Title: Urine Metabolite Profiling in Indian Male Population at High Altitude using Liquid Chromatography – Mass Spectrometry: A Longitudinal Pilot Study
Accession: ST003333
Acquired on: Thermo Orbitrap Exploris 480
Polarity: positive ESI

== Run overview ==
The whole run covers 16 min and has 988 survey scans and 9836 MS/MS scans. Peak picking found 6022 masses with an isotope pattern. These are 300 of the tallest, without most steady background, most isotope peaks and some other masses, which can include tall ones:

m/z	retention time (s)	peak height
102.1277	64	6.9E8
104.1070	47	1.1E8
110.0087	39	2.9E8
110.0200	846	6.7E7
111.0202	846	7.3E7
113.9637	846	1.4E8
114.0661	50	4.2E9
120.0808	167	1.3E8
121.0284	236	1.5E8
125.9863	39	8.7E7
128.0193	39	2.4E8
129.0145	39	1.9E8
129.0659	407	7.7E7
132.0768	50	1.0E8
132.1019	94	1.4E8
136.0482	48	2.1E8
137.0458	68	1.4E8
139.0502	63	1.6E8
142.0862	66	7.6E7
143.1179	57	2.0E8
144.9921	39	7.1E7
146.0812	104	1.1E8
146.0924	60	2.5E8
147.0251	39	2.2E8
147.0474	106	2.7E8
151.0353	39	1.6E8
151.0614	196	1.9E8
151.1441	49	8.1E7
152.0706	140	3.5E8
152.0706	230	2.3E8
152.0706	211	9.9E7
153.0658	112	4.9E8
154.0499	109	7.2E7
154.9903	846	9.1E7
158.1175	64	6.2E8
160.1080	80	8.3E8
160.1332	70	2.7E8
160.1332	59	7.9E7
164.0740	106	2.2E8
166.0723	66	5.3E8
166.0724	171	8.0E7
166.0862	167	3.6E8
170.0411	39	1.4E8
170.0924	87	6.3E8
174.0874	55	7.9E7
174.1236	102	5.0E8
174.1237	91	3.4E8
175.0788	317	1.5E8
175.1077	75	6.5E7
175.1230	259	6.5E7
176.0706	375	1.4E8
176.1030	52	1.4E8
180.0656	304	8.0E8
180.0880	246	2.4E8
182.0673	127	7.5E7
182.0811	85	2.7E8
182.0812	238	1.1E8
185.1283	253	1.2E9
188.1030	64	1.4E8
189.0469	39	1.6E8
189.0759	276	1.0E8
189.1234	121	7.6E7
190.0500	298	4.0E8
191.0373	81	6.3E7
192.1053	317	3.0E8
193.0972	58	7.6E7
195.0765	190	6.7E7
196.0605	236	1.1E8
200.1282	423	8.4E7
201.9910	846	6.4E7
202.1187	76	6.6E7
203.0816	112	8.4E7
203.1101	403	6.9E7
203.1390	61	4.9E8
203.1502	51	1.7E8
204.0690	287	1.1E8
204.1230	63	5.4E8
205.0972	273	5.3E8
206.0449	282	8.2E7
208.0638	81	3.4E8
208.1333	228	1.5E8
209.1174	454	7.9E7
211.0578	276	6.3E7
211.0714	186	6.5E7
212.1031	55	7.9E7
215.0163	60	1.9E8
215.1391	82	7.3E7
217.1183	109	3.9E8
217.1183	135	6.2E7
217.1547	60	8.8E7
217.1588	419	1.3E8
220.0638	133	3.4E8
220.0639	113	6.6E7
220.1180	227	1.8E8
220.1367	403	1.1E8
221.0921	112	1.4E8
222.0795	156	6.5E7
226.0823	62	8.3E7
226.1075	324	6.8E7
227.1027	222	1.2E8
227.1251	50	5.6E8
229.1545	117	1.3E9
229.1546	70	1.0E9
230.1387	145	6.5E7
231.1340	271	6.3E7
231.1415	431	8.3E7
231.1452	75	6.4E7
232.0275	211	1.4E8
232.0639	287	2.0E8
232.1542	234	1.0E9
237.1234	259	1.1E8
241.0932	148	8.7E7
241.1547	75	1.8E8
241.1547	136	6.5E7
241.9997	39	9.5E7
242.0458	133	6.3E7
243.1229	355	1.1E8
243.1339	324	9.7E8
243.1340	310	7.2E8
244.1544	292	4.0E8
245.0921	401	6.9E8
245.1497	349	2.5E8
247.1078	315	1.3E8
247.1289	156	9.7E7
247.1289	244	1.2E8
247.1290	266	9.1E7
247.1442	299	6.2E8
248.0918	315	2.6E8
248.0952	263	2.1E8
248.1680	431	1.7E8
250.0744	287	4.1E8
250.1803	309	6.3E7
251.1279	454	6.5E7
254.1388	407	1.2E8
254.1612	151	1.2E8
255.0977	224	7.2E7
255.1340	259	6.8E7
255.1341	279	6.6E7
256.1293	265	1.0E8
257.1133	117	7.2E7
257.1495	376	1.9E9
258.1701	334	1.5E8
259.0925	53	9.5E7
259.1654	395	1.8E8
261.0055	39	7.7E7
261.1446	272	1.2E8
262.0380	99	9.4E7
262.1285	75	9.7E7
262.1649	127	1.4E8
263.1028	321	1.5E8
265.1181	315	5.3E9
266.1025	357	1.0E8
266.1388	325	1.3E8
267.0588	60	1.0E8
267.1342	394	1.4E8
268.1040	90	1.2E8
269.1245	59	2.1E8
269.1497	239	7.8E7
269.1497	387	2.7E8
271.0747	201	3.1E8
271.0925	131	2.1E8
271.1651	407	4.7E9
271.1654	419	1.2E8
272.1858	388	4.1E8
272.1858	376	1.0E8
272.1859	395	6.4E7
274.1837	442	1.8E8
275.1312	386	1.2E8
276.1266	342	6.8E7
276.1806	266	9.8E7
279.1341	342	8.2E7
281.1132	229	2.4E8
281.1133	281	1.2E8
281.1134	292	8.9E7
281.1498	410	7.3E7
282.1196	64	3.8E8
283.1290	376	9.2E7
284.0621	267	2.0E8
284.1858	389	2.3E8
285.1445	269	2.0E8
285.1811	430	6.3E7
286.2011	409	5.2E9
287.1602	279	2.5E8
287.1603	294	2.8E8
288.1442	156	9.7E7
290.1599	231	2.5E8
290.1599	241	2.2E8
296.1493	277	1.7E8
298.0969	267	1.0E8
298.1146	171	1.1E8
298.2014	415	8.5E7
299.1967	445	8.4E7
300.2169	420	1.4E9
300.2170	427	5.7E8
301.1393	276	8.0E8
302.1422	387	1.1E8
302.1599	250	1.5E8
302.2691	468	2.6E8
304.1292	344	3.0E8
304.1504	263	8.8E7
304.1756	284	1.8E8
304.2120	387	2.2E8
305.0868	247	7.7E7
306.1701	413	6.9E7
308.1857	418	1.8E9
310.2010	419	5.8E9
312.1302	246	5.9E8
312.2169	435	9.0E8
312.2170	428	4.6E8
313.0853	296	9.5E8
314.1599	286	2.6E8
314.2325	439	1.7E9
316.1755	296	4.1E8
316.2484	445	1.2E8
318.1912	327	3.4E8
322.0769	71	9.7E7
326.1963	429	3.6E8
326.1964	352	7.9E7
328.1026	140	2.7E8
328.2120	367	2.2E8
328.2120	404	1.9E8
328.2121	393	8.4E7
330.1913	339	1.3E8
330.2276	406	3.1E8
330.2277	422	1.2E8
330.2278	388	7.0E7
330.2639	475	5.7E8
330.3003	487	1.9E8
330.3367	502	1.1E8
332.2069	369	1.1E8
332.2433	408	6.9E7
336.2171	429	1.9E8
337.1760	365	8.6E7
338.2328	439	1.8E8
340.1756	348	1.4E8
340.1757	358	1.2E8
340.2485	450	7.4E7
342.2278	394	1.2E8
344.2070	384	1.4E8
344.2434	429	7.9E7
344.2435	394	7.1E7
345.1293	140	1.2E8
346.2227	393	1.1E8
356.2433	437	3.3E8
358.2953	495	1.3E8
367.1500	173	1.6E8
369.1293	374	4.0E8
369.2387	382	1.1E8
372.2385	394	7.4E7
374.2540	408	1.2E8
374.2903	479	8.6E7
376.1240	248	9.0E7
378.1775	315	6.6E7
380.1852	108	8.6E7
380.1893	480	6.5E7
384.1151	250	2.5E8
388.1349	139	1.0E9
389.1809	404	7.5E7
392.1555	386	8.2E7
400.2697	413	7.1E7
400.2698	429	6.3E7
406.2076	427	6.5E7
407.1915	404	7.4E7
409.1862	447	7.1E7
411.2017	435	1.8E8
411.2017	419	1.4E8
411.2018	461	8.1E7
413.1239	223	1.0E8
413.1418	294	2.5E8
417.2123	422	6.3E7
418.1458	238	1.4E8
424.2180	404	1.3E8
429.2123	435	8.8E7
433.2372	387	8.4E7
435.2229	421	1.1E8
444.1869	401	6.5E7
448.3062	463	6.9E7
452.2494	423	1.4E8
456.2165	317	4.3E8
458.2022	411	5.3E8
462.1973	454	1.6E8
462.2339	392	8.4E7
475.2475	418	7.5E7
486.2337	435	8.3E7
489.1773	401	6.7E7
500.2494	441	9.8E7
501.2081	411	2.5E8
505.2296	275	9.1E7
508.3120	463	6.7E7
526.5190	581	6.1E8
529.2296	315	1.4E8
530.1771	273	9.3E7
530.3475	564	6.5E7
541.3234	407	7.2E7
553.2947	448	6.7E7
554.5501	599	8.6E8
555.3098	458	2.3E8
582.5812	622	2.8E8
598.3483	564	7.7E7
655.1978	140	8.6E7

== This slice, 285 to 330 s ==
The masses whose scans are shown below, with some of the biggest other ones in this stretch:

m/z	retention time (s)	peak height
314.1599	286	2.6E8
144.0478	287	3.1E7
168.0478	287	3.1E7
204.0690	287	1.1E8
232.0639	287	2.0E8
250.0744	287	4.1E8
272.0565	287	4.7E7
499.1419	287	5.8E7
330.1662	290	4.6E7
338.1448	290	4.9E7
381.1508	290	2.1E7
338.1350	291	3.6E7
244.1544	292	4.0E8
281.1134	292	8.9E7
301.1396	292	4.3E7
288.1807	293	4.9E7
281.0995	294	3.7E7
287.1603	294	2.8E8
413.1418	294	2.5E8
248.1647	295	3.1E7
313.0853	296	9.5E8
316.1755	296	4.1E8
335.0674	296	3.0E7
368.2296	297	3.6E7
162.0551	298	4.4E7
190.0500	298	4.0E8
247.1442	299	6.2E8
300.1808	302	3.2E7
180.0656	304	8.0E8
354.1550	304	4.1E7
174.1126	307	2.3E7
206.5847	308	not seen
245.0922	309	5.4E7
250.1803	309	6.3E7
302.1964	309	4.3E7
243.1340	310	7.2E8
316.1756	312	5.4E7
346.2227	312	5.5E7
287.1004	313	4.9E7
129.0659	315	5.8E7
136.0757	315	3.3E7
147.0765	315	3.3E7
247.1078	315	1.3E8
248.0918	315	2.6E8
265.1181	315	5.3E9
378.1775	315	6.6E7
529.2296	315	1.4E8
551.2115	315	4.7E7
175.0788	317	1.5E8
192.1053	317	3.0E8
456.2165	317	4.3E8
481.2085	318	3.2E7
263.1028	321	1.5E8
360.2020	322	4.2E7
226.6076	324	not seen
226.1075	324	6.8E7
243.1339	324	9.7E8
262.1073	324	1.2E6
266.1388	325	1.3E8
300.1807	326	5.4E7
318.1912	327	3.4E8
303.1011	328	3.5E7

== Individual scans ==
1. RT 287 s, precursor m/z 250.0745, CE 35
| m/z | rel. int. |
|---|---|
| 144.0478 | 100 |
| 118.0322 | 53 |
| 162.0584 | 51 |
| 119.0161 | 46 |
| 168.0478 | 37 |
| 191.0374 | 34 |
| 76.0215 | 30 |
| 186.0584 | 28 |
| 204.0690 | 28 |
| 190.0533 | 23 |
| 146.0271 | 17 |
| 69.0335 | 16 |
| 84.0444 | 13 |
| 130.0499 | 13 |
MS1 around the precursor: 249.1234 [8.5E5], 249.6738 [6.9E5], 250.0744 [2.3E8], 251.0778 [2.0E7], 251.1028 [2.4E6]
Likely formula C9H15NO5S ([M+H]+, ion C9H16NO5S+). Confidence 0.99.
Peaks:
  204.0690 C8H14NO3S+ (loss of CH2O2)
  191.0374 C7H11O4S+ (loss of C2H5NO)
  190.0533 C7H12NO3S+ (loss of C2H4O2)
  186.0584 C8H12NO2S+ (loss of CH2O2 + H2O)
  168.0478 C8H10NOS+
  162.0584 C6H12NO2S+ (loss of C3H4O3)
  146.0271 C5H8NO2S+ (loss of C4H8O3)
  144.0478 C6H10NOS+ (loss of C3H6O4)
  130.0499 C5H8NO3+ (loss of C4H8O2S)
  119.0161 C4H7O2S+ (loss of C5H9NO3)
  118.0322 C4H8NOS+ (loss of C5H8O4)
  84.0444 C4H6NO+ (loss of C5H10O4S)
  76.0215 C2H6NS+ (loss of C7H10O5)
  69.0335 C4H5O+ (loss of C5H11NO4S)
Possible structures for C9H15NO5S [M+H]+ (probability):
  35% CC(=O)NC(CSCC(C)C(=O)O)C(=O)O
  26% 3-[(2R)-2-acetamido-2-carboxyethyl]sulfanylbutanoic acid, CC(=O)NC(CSC(C)CC(=O)O)C(=O)O
  39% other

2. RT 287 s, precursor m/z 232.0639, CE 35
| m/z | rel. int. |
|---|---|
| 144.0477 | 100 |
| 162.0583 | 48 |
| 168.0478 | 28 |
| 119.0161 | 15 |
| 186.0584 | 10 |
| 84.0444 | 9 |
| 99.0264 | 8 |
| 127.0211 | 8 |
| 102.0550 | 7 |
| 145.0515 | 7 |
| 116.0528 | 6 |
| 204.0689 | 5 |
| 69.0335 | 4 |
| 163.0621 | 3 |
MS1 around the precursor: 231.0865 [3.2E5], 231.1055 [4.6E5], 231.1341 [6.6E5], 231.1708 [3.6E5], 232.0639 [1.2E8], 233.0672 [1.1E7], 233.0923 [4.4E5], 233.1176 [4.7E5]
The ion is C9H14NO4S+. Confidence 1.00.
Peaks:
  204.0689 C8H14NO3S+ (loss of CO)
  186.0584 C8H12NO2S+ (loss of CH2O2)
  168.0478 C8H10NOS+ (loss of CH2O2 + H2O)
  162.0583 C6H12NO2S+ (loss of C3H2O2)
  144.0477 C6H10NOS+ (loss of C3H4O3)
  127.0211 C6H7OS+ (loss of C3H7NO3)
  119.0161 C4H7O2S+ (loss of C5H7NO2)
  116.0528 C5H10NS+ (loss of C4H4O4)
  102.0550 C4H8NO2+ (loss of C5H6O2S)
  99.0264 C5H7S+ (loss of C4H7NO4)
  84.0444 C4H6NO+ (loss of C5H8O3S)
  69.0335 C4H5O+ (loss of C5H9NO3S)

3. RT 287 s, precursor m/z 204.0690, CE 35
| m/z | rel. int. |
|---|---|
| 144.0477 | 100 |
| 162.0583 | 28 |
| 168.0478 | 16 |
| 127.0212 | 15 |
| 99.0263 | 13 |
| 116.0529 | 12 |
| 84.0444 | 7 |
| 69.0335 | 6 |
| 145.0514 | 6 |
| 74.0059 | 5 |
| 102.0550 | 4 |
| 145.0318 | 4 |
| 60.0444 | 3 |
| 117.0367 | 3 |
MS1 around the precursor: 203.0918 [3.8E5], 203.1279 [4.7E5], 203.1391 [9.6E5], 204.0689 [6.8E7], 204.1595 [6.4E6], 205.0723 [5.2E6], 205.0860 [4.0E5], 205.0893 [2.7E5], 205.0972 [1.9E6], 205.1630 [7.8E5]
Elutes with scan 1, whose fragments include this mass, so it may be a piece broken off in the ion source. Going by this scan only: The ion is C8H14NO3S+. Possibly formed in the source. Confidence 1.00.
Peaks:
  168.0478 C8H10NOS+ (loss of 2 H2O)
  162.0583 C6H12NO2S+ (loss of C2H2O)
  144.0477 C6H10NOS+ (loss of C2H4O2)
  127.0212 C6H7OS+ (loss of C2H7NO2)
  116.0529 C5H10NS+ (loss of C3H4O3)
  102.0550 C4H8NO2+ (loss of C4H6OS)
  99.0263 C5H7S+ (loss of C3H7NO3)
  84.0444 C4H6NO+ (loss of C4H8O2S)
  74.0059 C2H4NS+ (loss of C6H10O3)
  69.0335 C4H5O+ (loss of C4H9NO2S)

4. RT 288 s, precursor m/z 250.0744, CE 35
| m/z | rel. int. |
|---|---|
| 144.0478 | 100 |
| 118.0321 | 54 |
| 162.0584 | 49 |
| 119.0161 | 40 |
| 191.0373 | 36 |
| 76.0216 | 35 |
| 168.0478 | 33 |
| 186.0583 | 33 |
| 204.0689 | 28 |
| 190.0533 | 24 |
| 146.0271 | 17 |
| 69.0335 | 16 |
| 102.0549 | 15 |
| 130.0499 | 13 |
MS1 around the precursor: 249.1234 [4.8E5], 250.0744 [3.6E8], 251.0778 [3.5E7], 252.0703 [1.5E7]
Likely formula C9H15NO5S ([M+H]+, ion C9H16NO5S+). Confidence 0.99. Likely class: Carboxylic acids and derivatives.
Peaks:
  204.0689 C8H14NO3S+ (loss of CH2O2)
  191.0373 C7H11O4S+ (loss of C2H5NO)
  190.0533 C7H12NO3S+ (loss of C2H4O2)
  186.0583 C8H12NO2S+ (loss of CH2O2 + H2O)
  168.0478 C8H10NOS+
  162.0584 C6H12NO2S+ (loss of C3H4O3)
  146.0271 C5H8NO2S+ (loss of C4H8O3)
  144.0478 C6H10NOS+ (loss of C3H6O4)
  130.0499 C5H8NO3+ (loss of C4H8O2S)
  119.0161 C4H7O2S+ (loss of C5H9NO3)
  118.0321 C4H8NOS+ (loss of C5H8O4)
  102.0549 C4H8NO2+ (loss of C5H8O3S)
  76.0216 C2H6NS+ (loss of C7H10O5)
  69.0335 C4H5O+ (loss of C5H11NO4S)
Possible structures for C9H15NO5S [M+H]+ (probability):
  35% CC(=O)NC(CSCC(C)C(=O)O)C(=O)O
  26% 3-[(2R)-2-acetamido-2-carboxyethyl]sulfanylbutanoic acid, CC(=O)NC(CSC(C)CC(=O)O)C(=O)O
  39% other

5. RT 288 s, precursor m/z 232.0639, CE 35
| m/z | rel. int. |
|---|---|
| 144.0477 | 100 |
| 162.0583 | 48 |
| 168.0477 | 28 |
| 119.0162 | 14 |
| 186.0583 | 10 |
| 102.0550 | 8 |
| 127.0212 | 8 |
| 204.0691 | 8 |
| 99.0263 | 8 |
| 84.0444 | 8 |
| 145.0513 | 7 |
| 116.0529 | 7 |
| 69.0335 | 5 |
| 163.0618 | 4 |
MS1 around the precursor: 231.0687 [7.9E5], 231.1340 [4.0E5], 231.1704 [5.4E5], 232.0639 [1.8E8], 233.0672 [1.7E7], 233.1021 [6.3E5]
The ion is C9H14NO4S+. Confidence 1.00.
Peaks:
  204.0691 C8H14NO3S+ (loss of CO)
  186.0583 C8H12NO2S+ (loss of CH2O2)
  168.0477 C8H10NOS+ (loss of CH2O2 + H2O)
  162.0583 C6H12NO2S+ (loss of C3H2O2)
  144.0477 C6H10NOS+ (loss of C3H4O3)
  127.0212 C6H7OS+ (loss of C3H7NO3)
  119.0162 C4H7O2S+ (loss of C5H7NO2)
  116.0529 C5H10NS+ (loss of C4H4O4)
  102.0550 C4H8NO2+ (loss of C5H6O2S)
  99.0263 C5H7S+ (loss of C4H7NO4)
  84.0444 C4H6NO+ (loss of C5H8O3S)
  69.0335 C4H5O+ (loss of C5H9NO3S)

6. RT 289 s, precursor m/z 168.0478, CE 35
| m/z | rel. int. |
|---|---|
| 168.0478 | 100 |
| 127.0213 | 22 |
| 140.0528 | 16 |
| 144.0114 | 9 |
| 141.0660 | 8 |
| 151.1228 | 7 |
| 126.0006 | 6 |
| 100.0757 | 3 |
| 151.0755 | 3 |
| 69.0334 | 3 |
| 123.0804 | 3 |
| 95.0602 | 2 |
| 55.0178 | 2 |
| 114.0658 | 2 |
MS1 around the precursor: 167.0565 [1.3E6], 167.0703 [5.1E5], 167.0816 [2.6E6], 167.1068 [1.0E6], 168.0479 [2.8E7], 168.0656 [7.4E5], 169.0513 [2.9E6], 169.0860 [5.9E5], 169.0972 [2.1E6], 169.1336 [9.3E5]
Elutes with scan 1, whose fragments include this mass, so it may be a piece formed before the scan. From this scan alone: Tentative composition C8H10NOS+. Confidence 0.78.
Peaks:
  168.0478 C8H10NOS+ precursor
  140.0528 C7H10NS+ (loss of CO)
  127.0213 C6H7OS+ (loss of C2H3N)
  126.0006 C5H4NOS+ (loss of C3H6)
  69.0334 C4H5O+ (loss of C4H5NS)
  55.0178 C3H3O+ (loss of C5H7NS)

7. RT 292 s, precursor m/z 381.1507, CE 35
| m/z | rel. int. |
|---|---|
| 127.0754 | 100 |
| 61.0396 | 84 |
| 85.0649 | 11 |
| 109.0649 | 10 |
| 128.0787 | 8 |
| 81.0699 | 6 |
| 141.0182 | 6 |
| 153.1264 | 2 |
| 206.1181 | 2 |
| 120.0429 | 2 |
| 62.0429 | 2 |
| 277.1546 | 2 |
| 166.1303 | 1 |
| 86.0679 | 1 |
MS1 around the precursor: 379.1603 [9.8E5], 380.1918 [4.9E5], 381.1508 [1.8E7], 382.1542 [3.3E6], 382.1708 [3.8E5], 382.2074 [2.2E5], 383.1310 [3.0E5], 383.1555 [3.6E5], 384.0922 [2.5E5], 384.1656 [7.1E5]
Ranked ion formulas (unconfirmed): C14H25N2O10+ 0.87. If right, neutral C14H24N2O10, [M+H]+. Assuming C14H25N2O10+: fragments: 141.0182 C6H5O4+, 127.0754 C7H11O2+, 109.0649 C7H9O+, 85.0649 C5H9O+, 81.0699 C6H9+.

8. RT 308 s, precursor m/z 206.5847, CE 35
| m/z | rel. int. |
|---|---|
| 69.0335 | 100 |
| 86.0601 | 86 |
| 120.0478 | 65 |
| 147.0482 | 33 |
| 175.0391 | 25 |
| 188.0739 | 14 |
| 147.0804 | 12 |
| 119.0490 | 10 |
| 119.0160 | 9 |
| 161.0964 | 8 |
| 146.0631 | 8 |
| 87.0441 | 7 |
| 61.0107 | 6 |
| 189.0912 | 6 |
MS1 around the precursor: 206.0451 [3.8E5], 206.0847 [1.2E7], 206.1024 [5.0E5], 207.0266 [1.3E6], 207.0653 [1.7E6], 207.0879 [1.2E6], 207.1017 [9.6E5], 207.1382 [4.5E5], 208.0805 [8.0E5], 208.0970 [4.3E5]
No confident match or formula.

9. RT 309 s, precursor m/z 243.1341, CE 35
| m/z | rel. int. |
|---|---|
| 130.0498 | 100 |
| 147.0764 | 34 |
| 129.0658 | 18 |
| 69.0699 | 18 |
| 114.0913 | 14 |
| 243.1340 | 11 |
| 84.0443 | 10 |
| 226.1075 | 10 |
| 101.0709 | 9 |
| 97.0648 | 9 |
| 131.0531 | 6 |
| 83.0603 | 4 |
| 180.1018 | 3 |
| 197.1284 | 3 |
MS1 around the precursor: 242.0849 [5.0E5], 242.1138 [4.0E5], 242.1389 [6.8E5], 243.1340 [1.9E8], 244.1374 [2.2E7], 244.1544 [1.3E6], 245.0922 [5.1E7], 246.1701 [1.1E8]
Likely formula C11H18N2O4 ([M+H]+, ion C11H19N2O4+). Confidence 0.74.
Peaks:
  243.1340 C11H19N2O4+ precursor
  226.1075 C11H16NO4+ (loss of NH3)
  147.0764 C5H11N2O3+ (loss of C6H8O)
  130.0498 C5H8NO3+ (loss of C6H11NO)
  129.0658 C5H9N2O2+ (loss of C6H10O2)
  114.0913 C6H12NO+ (loss of C5H7NO3)
  101.0709 C4H9N2O+ (loss of C7H10O3)
  97.0648 C6H9O+ (loss of C5H10N2O3)
  84.0443 C4H6NO+ (loss of C7H13NO3)
  83.0603 C4H7N2+ (loss of C7H12O4)
  69.0699 C5H9+ (loss of C6H10N2O4)

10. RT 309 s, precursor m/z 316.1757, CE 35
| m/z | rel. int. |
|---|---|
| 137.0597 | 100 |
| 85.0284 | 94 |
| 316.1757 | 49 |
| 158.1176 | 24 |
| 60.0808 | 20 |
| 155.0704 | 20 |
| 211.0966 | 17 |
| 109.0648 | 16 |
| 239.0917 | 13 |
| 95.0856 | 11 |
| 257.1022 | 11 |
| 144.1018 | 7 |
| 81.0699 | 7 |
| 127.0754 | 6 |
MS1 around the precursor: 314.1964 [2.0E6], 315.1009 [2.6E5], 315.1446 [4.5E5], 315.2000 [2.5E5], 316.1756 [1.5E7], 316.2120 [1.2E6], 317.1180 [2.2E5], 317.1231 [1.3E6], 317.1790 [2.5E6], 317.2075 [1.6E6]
CAR 8:2;O2, C15H25NO6, [M+H]+; acylcarnitine by its class-specific fragments.
Peaks:
  316.1757 C15H26NO6+ precursor
  257.1022 C12H17O6+ (loss of C3H9N)
  239.0917 C12H15O5+
  211.0966 C11H15O4+ (loss of C4H11NO2)
  158.1176 C8H16NO2+ (loss of C7H10O4)
  155.0704 C8H11O3+ (loss of C7H15NO3)
  144.1018 C7H14NO2+ (loss of C8H12O4)
  137.0597 C8H9O2+ (loss of C7H17NO4)
  127.0754 C7H11O2+ (loss of C8H15NO4)
  109.0648 C7H9O+
  95.0856 C7H11+
  85.0284 C4H5O2+
  81.0699 C6H9+
  60.0808 C3H10N+

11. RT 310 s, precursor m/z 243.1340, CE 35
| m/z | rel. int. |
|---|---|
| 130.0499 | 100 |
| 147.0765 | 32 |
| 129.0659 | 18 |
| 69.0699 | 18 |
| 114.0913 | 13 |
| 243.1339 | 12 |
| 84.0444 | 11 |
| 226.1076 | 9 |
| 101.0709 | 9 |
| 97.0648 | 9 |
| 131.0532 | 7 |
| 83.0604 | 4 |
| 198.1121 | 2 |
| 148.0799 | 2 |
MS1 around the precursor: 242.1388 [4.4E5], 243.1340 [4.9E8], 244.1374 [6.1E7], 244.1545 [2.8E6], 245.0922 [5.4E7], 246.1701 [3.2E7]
Likely formula C11H18N2O4 ([M+H]+, ion C11H19N2O4+). Confidence 0.74.
Peaks:
  243.1339 C11H19N2O4+ precursor
  226.1076 C11H16NO4+ (loss of NH3)
  147.0765 C5H11N2O3+ (loss of C6H8O)
  130.0499 C5H8NO3+ (loss of C6H11NO)
  129.0659 C5H9N2O2+ (loss of C6H10O2)
  114.0913 C6H12NO+ (loss of C5H7NO3)
  101.0709 C4H9N2O+ (loss of C7H10O3)
  97.0648 C6H9O+ (loss of C5H10N2O3)
  84.0444 C4H6NO+ (loss of C7H13NO3)
  69.0699 C5H9+ (loss of C6H10N2O4)

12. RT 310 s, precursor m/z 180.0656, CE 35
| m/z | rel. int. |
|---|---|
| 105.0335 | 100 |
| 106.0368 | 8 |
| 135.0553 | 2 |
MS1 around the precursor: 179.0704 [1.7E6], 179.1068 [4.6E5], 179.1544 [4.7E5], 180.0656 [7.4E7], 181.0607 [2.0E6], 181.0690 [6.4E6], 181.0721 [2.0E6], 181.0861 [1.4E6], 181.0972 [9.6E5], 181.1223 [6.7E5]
The ion is C9H10NO3+. Confidence 1.00.
Peaks:
  105.0335 C7H5O+ (loss of C2H5NO2)

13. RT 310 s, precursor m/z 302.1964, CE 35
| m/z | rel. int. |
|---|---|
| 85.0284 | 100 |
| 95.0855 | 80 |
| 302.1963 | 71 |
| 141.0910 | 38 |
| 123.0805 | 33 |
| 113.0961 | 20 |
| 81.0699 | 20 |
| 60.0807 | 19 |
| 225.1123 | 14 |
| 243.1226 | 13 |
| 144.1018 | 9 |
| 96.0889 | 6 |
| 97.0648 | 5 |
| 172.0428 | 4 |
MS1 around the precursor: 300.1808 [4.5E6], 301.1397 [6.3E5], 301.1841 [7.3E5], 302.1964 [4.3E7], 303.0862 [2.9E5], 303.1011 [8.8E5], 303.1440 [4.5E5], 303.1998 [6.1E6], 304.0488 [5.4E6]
acylcarnitine; CAR 8:1;O; C15H27NO5; [M+H]+.
Peaks:
  302.1963 C15H28NO5+ precursor
  243.1226 C12H19O5+ (loss of C3H9N)
  225.1123 C12H17O4+
  144.1018 C7H14NO2+ (loss of C8H14O3)
  141.0910 C8H13O2+ (loss of C7H15NO3)
  123.0805 C8H11O+ (loss of C7H17NO4)
  113.0961 C7H13O+ (loss of C8H15NO4)
  97.0648 C6H9O+
  95.0855 C7H11+
  85.0284 C4H5O2+
  81.0699 C6H9+
  60.0807 C3H10N+

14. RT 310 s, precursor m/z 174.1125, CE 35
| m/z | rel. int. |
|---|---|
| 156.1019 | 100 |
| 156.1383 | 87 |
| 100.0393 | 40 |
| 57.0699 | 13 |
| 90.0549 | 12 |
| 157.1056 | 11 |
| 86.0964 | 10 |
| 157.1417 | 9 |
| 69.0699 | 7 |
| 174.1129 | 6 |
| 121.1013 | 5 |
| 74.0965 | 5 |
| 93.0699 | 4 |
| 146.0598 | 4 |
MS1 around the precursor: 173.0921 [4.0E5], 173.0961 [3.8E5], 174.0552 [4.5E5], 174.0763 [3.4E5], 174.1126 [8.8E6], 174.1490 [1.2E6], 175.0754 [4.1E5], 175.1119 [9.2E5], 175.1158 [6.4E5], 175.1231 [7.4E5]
Likely formula C8H15NO3 ([M+H]+, ion C8H16NO3+). Confidence 0.99.
Peaks:
  174.1129 C8H16NO3+ precursor
  156.1019 C8H14NO2+ (loss of H2O)
  100.0393 C4H6NO2+ (loss of C4H10O)
  93.0699 C7H9+
  90.0549 C3H8NO2+ (loss of C5H8O)
  86.0964 C5H12N+ (loss of C3H4O3)
  74.0965 C4H12N+ (loss of C4H4O3)
  69.0699 C5H9+ (loss of C3H7NO3)
  57.0699 C4H9+ (loss of C4H7NO3)

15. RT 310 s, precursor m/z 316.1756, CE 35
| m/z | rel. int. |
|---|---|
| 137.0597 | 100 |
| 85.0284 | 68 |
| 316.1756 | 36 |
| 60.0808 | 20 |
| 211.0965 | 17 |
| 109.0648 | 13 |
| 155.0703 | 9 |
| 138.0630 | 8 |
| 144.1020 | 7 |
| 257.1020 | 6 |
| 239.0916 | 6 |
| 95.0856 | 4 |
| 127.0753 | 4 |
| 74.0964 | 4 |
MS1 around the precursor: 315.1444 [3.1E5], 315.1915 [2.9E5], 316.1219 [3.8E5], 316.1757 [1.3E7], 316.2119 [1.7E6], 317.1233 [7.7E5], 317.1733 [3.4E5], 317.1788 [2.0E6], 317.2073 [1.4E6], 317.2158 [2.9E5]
CAR 8:2;O2, C15H25NO6, [M+H]+; acylcarnitine by its class-specific fragments.
Peaks:
  316.1756 C15H26NO6+ precursor
  257.1020 C12H17O6+ (loss of C3H9N)
  239.0916 C12H15O5+
  211.0965 C11H15O4+ (loss of C4H11NO2)
  155.0703 C8H11O3+ (loss of C7H15NO3)
  144.1020 C7H14NO2+ (loss of C8H12O4)
  137.0597 C8H9O2+ (loss of C7H17NO4)
  109.0648 C7H9O+
  85.0284 C4H5O2+
  60.0808 C3H10N+

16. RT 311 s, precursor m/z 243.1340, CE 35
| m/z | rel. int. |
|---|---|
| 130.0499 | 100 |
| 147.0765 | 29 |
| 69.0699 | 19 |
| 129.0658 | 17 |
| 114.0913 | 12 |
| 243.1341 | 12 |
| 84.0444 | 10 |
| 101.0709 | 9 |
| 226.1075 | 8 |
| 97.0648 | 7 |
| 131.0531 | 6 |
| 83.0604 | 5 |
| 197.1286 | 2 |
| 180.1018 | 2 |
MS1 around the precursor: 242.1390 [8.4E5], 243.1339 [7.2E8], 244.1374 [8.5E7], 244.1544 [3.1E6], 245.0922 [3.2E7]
Likely formula C11H18N2O4 ([M+H]+, ion C11H19N2O4+). Confidence 0.74. Likely class: Carboxylic acids and derivatives.
Peaks:
  243.1341 C11H19N2O4+ precursor
  226.1075 C11H16NO4+ (loss of NH3)
  147.0765 C5H11N2O3+ (loss of C6H8O)
  130.0499 C5H8NO3+ (loss of C6H11NO)
  129.0658 C5H9N2O2+ (loss of C6H10O2)
  114.0913 C6H12NO+ (loss of C5H7NO3)
  101.0709 C4H9N2O+ (loss of C7H10O3)
  97.0648 C6H9O+ (loss of C5H10N2O3)
  84.0444 C4H6NO+ (loss of C7H13NO3)
  83.0604 C4H7N2+ (loss of C7H12O4)
  69.0699 C5H9+ (loss of C6H10N2O4)

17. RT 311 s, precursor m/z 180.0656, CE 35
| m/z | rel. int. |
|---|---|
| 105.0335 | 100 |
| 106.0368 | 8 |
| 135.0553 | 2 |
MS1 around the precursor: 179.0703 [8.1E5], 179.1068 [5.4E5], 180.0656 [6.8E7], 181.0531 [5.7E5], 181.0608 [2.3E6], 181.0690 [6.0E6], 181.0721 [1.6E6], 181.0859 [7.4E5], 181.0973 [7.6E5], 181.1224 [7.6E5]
The ion is C9H10NO3+. Confidence 1.00.
Peaks:
  105.0335 C7H5O+ (loss of C2H5NO2)

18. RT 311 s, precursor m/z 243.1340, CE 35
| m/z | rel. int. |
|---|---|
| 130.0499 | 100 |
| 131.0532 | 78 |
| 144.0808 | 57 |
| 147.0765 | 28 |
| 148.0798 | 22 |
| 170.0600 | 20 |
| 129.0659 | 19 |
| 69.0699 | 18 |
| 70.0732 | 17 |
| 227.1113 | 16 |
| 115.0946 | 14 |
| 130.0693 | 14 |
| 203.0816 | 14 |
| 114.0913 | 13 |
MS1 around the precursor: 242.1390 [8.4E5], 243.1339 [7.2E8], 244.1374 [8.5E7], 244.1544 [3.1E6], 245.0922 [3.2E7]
The ion is C11H19N2O4+. Confidence 1.00. Likely class: Carboxylic acids and derivatives.
Peaks:
  147.0765 C5H11N2O3+ (loss of C6H8O)
  144.0808 C10H10N+
  130.0499 C5H8NO3+ (loss of C6H11NO)
  129.0659 C5H9N2O2+ (loss of C6H10O2)
  114.0913 C6H12NO+ (loss of C5H7NO3)
  69.0699 C5H9+ (loss of C6H10N2O4)

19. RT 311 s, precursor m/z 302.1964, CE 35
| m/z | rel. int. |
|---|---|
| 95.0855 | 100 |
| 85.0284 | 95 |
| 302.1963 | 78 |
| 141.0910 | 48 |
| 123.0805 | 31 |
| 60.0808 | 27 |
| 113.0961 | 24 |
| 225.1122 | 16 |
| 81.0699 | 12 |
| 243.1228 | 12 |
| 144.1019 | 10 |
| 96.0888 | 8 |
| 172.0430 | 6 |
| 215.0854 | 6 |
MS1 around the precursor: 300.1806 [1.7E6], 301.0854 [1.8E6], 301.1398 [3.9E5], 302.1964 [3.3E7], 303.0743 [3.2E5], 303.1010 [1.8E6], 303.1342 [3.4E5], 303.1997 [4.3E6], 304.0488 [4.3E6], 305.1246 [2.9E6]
acylcarnitine; CAR 8:1;O; C15H27NO5; [M+H]+. The places of the oxygens and of any double bond are not determined.
Peaks:
  302.1963 C15H28NO5+ precursor
  243.1228 C12H19O5+ (loss of C3H9N)
  225.1122 C12H17O4+
  144.1019 C7H14NO2+ (loss of C8H14O3)
  141.0910 C8H13O2+ (loss of C7H15NO3)
  123.0805 C8H11O+ (loss of C7H17NO4)
  113.0961 C7H13O+ (loss of C8H15NO4)
  95.0855 C7H11+
  85.0284 C4H5O2+
  81.0699 C6H9+
  60.0808 C3H10N+

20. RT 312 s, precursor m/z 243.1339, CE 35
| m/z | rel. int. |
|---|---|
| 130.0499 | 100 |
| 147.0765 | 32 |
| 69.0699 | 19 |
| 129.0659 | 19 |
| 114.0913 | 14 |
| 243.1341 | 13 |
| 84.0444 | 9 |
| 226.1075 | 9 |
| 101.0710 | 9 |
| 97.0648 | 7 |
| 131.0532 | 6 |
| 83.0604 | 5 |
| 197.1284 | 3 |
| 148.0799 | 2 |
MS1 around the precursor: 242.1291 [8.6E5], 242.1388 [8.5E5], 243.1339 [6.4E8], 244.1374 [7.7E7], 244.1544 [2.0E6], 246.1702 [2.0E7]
Likely formula C11H18N2O4 ([M+H]+, ion C11H19N2O4+). Confidence 0.74.
Peaks:
  243.1341 C11H19N2O4+ precursor
  226.1075 C11H16NO4+ (loss of NH3)
  147.0765 C5H11N2O3+ (loss of C6H8O)
  130.0499 C5H8NO3+ (loss of C6H11NO)
  129.0659 C5H9N2O2+ (loss of C6H10O2)
  114.0913 C6H12NO+ (loss of C5H7NO3)
  101.0710 C4H9N2O+ (loss of C7H10O3)
  97.0648 C6H9O+ (loss of C5H10N2O3)
  84.0444 C4H6NO+ (loss of C7H13NO3)
  83.0604 C4H7N2+ (loss of C7H12O4)
  69.0699 C5H9+ (loss of C6H10N2O4)

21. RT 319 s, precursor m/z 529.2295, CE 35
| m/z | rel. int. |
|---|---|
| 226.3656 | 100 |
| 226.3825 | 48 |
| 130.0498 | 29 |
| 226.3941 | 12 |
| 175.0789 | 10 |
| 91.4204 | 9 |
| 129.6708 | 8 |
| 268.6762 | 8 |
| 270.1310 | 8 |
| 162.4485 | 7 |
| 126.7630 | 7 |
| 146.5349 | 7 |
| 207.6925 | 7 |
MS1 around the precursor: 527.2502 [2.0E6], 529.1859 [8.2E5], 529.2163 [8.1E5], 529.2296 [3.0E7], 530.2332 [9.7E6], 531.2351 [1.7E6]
The ion is C26H33N4O8+. This ion alone may not settle the call. Some main peaks are unassigned, so the spectrum may be mixed.

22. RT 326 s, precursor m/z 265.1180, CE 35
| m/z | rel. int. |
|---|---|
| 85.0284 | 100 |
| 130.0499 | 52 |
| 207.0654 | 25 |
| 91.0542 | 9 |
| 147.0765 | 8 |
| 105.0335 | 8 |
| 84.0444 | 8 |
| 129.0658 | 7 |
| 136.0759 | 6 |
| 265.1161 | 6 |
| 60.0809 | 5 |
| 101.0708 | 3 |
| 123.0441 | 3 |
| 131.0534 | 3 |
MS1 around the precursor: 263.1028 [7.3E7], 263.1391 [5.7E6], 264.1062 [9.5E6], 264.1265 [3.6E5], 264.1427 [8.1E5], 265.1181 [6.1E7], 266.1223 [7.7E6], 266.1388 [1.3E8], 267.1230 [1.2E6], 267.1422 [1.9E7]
[M+H]+ of C13H16N2O4, probably Phenylacetylglutamine, NC(=O)CCC(NC(=O)Cc1ccccc1)C(=O)O. Confidence 0.84. Likely class: Carboxylic acids and derivatives.
Peaks:
  265.1161 C13H17N2O4+ precursor
  207.0654 C11H11O4+ (loss of C2H6N2)
  147.0765 C5H11N2O3+ (loss of C8H6O)
  136.0759 C8H10NO+ (loss of C5H7NO3)
  130.0499 C5H8NO3+ (loss of C8H9NO)
  129.0658 C5H9N2O2+ (loss of C8H8O2)
  105.0335 C7H5O+ (loss of C6H12N2O3)
  91.0542 C7H7+ benzyl/tropylium
  85.0284 C4H5O2+ (loss of C9H12N2O2)
  84.0444 C4H6NO+ (loss of C9H11NO3)
  60.0809 C3H10N+
Possible structures for C13H16N2O4 [M+H]+ (probability):
  84% Phenylacetylglutamine, NC(=O)CCC(NC(=O)Cc1ccccc1)C(=O)O
  16% other

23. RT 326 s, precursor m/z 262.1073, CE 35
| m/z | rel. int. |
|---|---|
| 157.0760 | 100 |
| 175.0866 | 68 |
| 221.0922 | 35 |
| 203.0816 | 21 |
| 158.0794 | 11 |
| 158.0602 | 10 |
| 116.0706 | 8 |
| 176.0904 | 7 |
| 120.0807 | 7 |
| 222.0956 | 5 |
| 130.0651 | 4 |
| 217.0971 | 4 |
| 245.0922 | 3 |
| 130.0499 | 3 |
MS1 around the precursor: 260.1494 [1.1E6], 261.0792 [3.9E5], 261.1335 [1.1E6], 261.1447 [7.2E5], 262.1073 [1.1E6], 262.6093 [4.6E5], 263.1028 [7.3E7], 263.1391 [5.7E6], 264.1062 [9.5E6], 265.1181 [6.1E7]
Fragments with one fitting formula: 157.0760 C10H9N2+, 120.0807 C8H10N+, 116.0706 C5H10NO2+.

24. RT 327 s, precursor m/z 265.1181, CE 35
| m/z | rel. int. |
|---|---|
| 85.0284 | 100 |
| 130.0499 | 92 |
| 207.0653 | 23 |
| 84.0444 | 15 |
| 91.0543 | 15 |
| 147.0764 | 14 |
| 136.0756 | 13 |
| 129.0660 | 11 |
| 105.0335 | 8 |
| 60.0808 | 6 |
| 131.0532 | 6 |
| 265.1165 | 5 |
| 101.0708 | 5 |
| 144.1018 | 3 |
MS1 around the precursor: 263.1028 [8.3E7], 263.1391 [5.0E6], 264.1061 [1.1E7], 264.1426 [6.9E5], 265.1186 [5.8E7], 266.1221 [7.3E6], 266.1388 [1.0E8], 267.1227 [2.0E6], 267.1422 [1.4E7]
[M+H]+ of C13H16N2O4, probably Phenylacetylglutamine, NC(=O)CCC(NC(=O)Cc1ccccc1)C(=O)O. Confidence 0.84. Likely class: Carboxylic acids and derivatives.
Peaks:
  265.1165 C13H17N2O4+ precursor
  207.0653 C11H11O4+ (loss of C2H6N2)
  147.0764 C5H11N2O3+ (loss of C8H6O)
  136.0756 C8H10NO+ (loss of C5H7NO3)
  130.0499 C5H8NO3+ (loss of C8H9NO)
  129.0660 C5H9N2O2+ (loss of C8H8O2)
  105.0335 C7H5O+ (loss of C6H12N2O3)
  101.0708 C4H9N2O+ (loss of C9H8O3)
  91.0543 C7H7+ benzyl/tropylium
  85.0284 C4H5O2+ (loss of C9H12N2O2)
  84.0444 C4H6NO+ (loss of C9H11NO3)
  60.0808 C3H10N+
Possible structures for C13H16N2O4 [M+H]+ (probability):
  84% Phenylacetylglutamine, NC(=O)CCC(NC(=O)Cc1ccccc1)C(=O)O
  16% other

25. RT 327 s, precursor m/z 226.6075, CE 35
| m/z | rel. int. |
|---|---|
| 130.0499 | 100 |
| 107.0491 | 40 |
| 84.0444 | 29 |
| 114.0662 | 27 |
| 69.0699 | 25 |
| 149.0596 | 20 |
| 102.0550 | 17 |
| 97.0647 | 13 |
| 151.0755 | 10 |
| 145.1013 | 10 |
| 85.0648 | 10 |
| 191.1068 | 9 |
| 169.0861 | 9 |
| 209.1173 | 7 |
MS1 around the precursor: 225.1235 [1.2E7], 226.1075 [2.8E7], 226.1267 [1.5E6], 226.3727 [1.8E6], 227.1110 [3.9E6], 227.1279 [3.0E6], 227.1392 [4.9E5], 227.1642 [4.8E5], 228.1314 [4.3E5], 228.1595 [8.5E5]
Not annotated.

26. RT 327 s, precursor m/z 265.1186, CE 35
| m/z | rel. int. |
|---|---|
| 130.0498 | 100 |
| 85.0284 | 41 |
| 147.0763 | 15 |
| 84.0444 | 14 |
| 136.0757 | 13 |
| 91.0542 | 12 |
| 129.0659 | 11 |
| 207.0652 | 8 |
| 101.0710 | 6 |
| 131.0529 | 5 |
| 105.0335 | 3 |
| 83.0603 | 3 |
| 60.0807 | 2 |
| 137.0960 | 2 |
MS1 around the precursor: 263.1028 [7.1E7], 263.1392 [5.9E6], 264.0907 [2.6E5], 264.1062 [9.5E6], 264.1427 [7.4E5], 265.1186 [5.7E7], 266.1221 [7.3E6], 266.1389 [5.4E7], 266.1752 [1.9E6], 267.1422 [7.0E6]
[M+H]+ of C13H16N2O4, probably Phenylacetylglutamine, NC(=O)CCC(NC(=O)Cc1ccccc1)C(=O)O. Confidence 0.84.
Peaks:
  207.0652 C11H11O4+ (loss of C2H6N2)
  147.0763 C5H11N2O3+ (loss of C8H6O)
  136.0757 C8H10NO+ (loss of C5H7NO3)
  130.0498 C5H8NO3+ (loss of C8H9NO)
  129.0659 C5H9N2O2+ (loss of C8H8O2)
  101.0710 C4H9N2O+ (loss of C9H8O3)
  91.0542 C7H7+ benzyl/tropylium
  85.0284 C4H5O2+ (loss of C9H12N2O2)
  84.0444 C4H6NO+ (loss of C9H11NO3)
Possible structures for C13H16N2O4 [M+H]+ (probability):
  84% Phenylacetylglutamine, NC(=O)CCC(NC(=O)Cc1ccccc1)C(=O)O
  16% other

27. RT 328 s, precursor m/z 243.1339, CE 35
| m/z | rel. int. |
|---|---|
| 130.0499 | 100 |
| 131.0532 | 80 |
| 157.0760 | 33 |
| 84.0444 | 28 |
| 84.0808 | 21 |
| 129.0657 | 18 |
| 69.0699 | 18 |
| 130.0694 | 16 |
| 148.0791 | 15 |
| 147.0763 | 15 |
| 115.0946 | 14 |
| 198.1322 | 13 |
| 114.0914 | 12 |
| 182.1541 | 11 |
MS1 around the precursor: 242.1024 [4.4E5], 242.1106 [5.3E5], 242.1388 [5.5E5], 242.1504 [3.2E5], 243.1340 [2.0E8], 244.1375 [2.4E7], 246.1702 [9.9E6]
Likely formula C11H18N2O4 ([M+H]+, ion C11H19N2O4+). Confidence 0.94.
Peaks:
  157.0760 C10H9N2+
  147.0763 C5H11N2O3+ (loss of C6H8O)
  130.0499 C5H8NO3+ (loss of C6H11NO)
  129.0657 C5H9N2O2+ (loss of C6H10O2)
  114.0914 C6H12NO+ (loss of C5H7NO3)
  84.0808 C5H10N+ (loss of C6H9NO4)
  84.0444 C4H6NO+ (loss of C7H13NO3)
  69.0699 C5H9+ (loss of C6H10N2O4)
Possible structures for C11H18N2O4 [M+H]+ (probability):
  18% 5-amino-2-(hex-2-enoylamino)-5-oxopentanoic acid, CCCC=CC(=O)NC(CCC(N)=O)C(=O)O (in silico)
  82% other

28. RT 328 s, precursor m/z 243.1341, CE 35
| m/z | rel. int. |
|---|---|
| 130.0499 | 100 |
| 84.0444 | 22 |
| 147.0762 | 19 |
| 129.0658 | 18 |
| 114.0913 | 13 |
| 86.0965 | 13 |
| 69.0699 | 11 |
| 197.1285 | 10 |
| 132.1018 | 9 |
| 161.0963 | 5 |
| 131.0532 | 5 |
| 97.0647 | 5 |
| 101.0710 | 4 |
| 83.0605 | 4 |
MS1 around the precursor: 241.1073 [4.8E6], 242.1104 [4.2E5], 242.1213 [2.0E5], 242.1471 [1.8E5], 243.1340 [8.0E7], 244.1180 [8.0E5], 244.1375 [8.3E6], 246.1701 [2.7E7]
Likely formula C11H18N2O4 ([M+H]+, ion C11H19N2O4+). Confidence 0.73.
Peaks:
  197.1285 C10H17N2O2+ (loss of CH2O2)
  147.0762 C5H11N2O3+ (loss of C6H8O)
  132.1018 C6H14NO2+ (loss of C5H5NO2)
  130.0499 C5H8NO3+ (loss of C6H11NO)
  129.0658 C5H9N2O2+ (loss of C6H10O2)
  114.0913 C6H12NO+ (loss of C5H7NO3)
  101.0710 C4H9N2O+ (loss of C7H10O3)
  97.0647 C6H9O+ (loss of C5H10N2O3)
  86.0965 C5H12N+ (loss of C6H7NO4)
  84.0444 C4H6NO+ (loss of C7H13NO3)
  83.0605 C4H7N2+ (loss of C7H12O4)
  69.0699 C5H9+ (loss of C6H10N2O4)

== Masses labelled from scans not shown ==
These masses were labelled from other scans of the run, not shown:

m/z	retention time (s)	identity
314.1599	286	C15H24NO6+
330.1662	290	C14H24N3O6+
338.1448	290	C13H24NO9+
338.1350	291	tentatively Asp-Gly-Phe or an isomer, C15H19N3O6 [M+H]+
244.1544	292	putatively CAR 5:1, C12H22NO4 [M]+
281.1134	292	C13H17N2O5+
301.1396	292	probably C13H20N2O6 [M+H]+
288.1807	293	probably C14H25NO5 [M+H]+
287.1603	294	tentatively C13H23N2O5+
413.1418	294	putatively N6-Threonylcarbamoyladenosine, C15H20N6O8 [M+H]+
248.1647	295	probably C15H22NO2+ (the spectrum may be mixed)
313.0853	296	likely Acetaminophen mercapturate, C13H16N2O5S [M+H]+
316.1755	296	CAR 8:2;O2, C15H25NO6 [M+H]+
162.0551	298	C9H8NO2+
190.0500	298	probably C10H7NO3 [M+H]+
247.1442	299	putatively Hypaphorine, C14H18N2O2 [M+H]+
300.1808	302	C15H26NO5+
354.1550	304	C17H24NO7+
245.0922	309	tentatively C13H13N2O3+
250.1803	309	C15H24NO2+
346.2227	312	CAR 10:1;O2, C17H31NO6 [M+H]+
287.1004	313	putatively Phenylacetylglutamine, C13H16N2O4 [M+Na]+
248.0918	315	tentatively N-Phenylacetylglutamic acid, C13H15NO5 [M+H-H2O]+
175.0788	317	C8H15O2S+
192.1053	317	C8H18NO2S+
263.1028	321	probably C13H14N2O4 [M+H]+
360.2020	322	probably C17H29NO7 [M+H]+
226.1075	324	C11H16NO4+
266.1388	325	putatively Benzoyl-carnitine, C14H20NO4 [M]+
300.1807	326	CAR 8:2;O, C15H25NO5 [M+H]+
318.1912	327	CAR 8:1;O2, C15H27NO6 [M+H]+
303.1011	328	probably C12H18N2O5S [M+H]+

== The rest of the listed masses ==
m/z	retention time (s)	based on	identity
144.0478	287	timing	probably an in-source fragment of the molecule that gives 250.0744 (C9H15NO5S)
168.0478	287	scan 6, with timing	C8H10NOS+, probably an in-source fragment of the molecule that gives 250.0744 (C9H15NO5S)
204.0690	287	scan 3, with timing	C8H14NO3S+, probably an in-source fragment of the molecule that gives 250.0744 (C9H15NO5S)
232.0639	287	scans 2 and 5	C9H14NO4S+
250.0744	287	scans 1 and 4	probably C9H15NO5S [M+H]+
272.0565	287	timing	probably [M+Na]+ of the molecule that gives 250.0744 (C9H15NO5S)
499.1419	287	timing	probably [2M+H]+ of the molecule that gives 250.0744 (C9H15NO5S)
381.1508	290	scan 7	unlabelled
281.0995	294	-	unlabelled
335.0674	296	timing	probably [M+Na]+ of the molecule that gives 313.0853 (likely Acetaminophen mercapturate)
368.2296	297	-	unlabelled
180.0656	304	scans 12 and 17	C9H10NO3+
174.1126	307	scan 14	probably C8H15NO3 [M+H]+
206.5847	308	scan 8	unlabelled
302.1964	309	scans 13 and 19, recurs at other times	CAR 8:1;O, C15H27NO5 [M+H]+ (perhaps background, or a peak's tail)
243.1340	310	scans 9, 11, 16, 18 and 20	probably C11H18N2O4 [M+H]+
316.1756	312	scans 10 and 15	CAR 8:2;O2, C15H25NO6 [M+H]+
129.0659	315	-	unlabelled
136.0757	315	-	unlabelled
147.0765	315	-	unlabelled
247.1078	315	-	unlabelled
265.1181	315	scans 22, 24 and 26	likely Phenylacetylglutamine, C13H16N2O4 [M+H]+
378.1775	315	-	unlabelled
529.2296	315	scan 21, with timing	probably [2M+H]+ of the molecule that gives 265.1181 (likely Phenylacetylglutamine)
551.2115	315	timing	probably [2M+Na]+ of the molecule that gives 265.1181 (likely Phenylacetylglutamine)
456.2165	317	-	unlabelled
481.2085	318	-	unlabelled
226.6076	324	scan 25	unlabelled
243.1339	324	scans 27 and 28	probably C11H18N2O4 [M+H]+
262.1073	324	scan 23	unlabelled

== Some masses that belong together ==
- At 287 s, 6 masses probably come from one molecule, C9H15NO5S: 250.0744 [M+H]+, 272.0565 [M+Na]+, 499.1419 [2M+H]+, 144.0478 fragment, 168.0478 fragment and 204.0690 fragment.
- At 296 s, 2 masses probably come from one molecule, likely Acetaminophen mercapturate (C13H16N2O5S): 313.0853 [M+H]+ and 335.0674 [M+Na]+.
- At 315 s, 3 masses probably come from one molecule, likely Phenylacetylglutamine (C13H16N2O4): 265.1181 [M+H]+, 529.2296 [2M+H]+ and 551.2115 [2M+Na]+.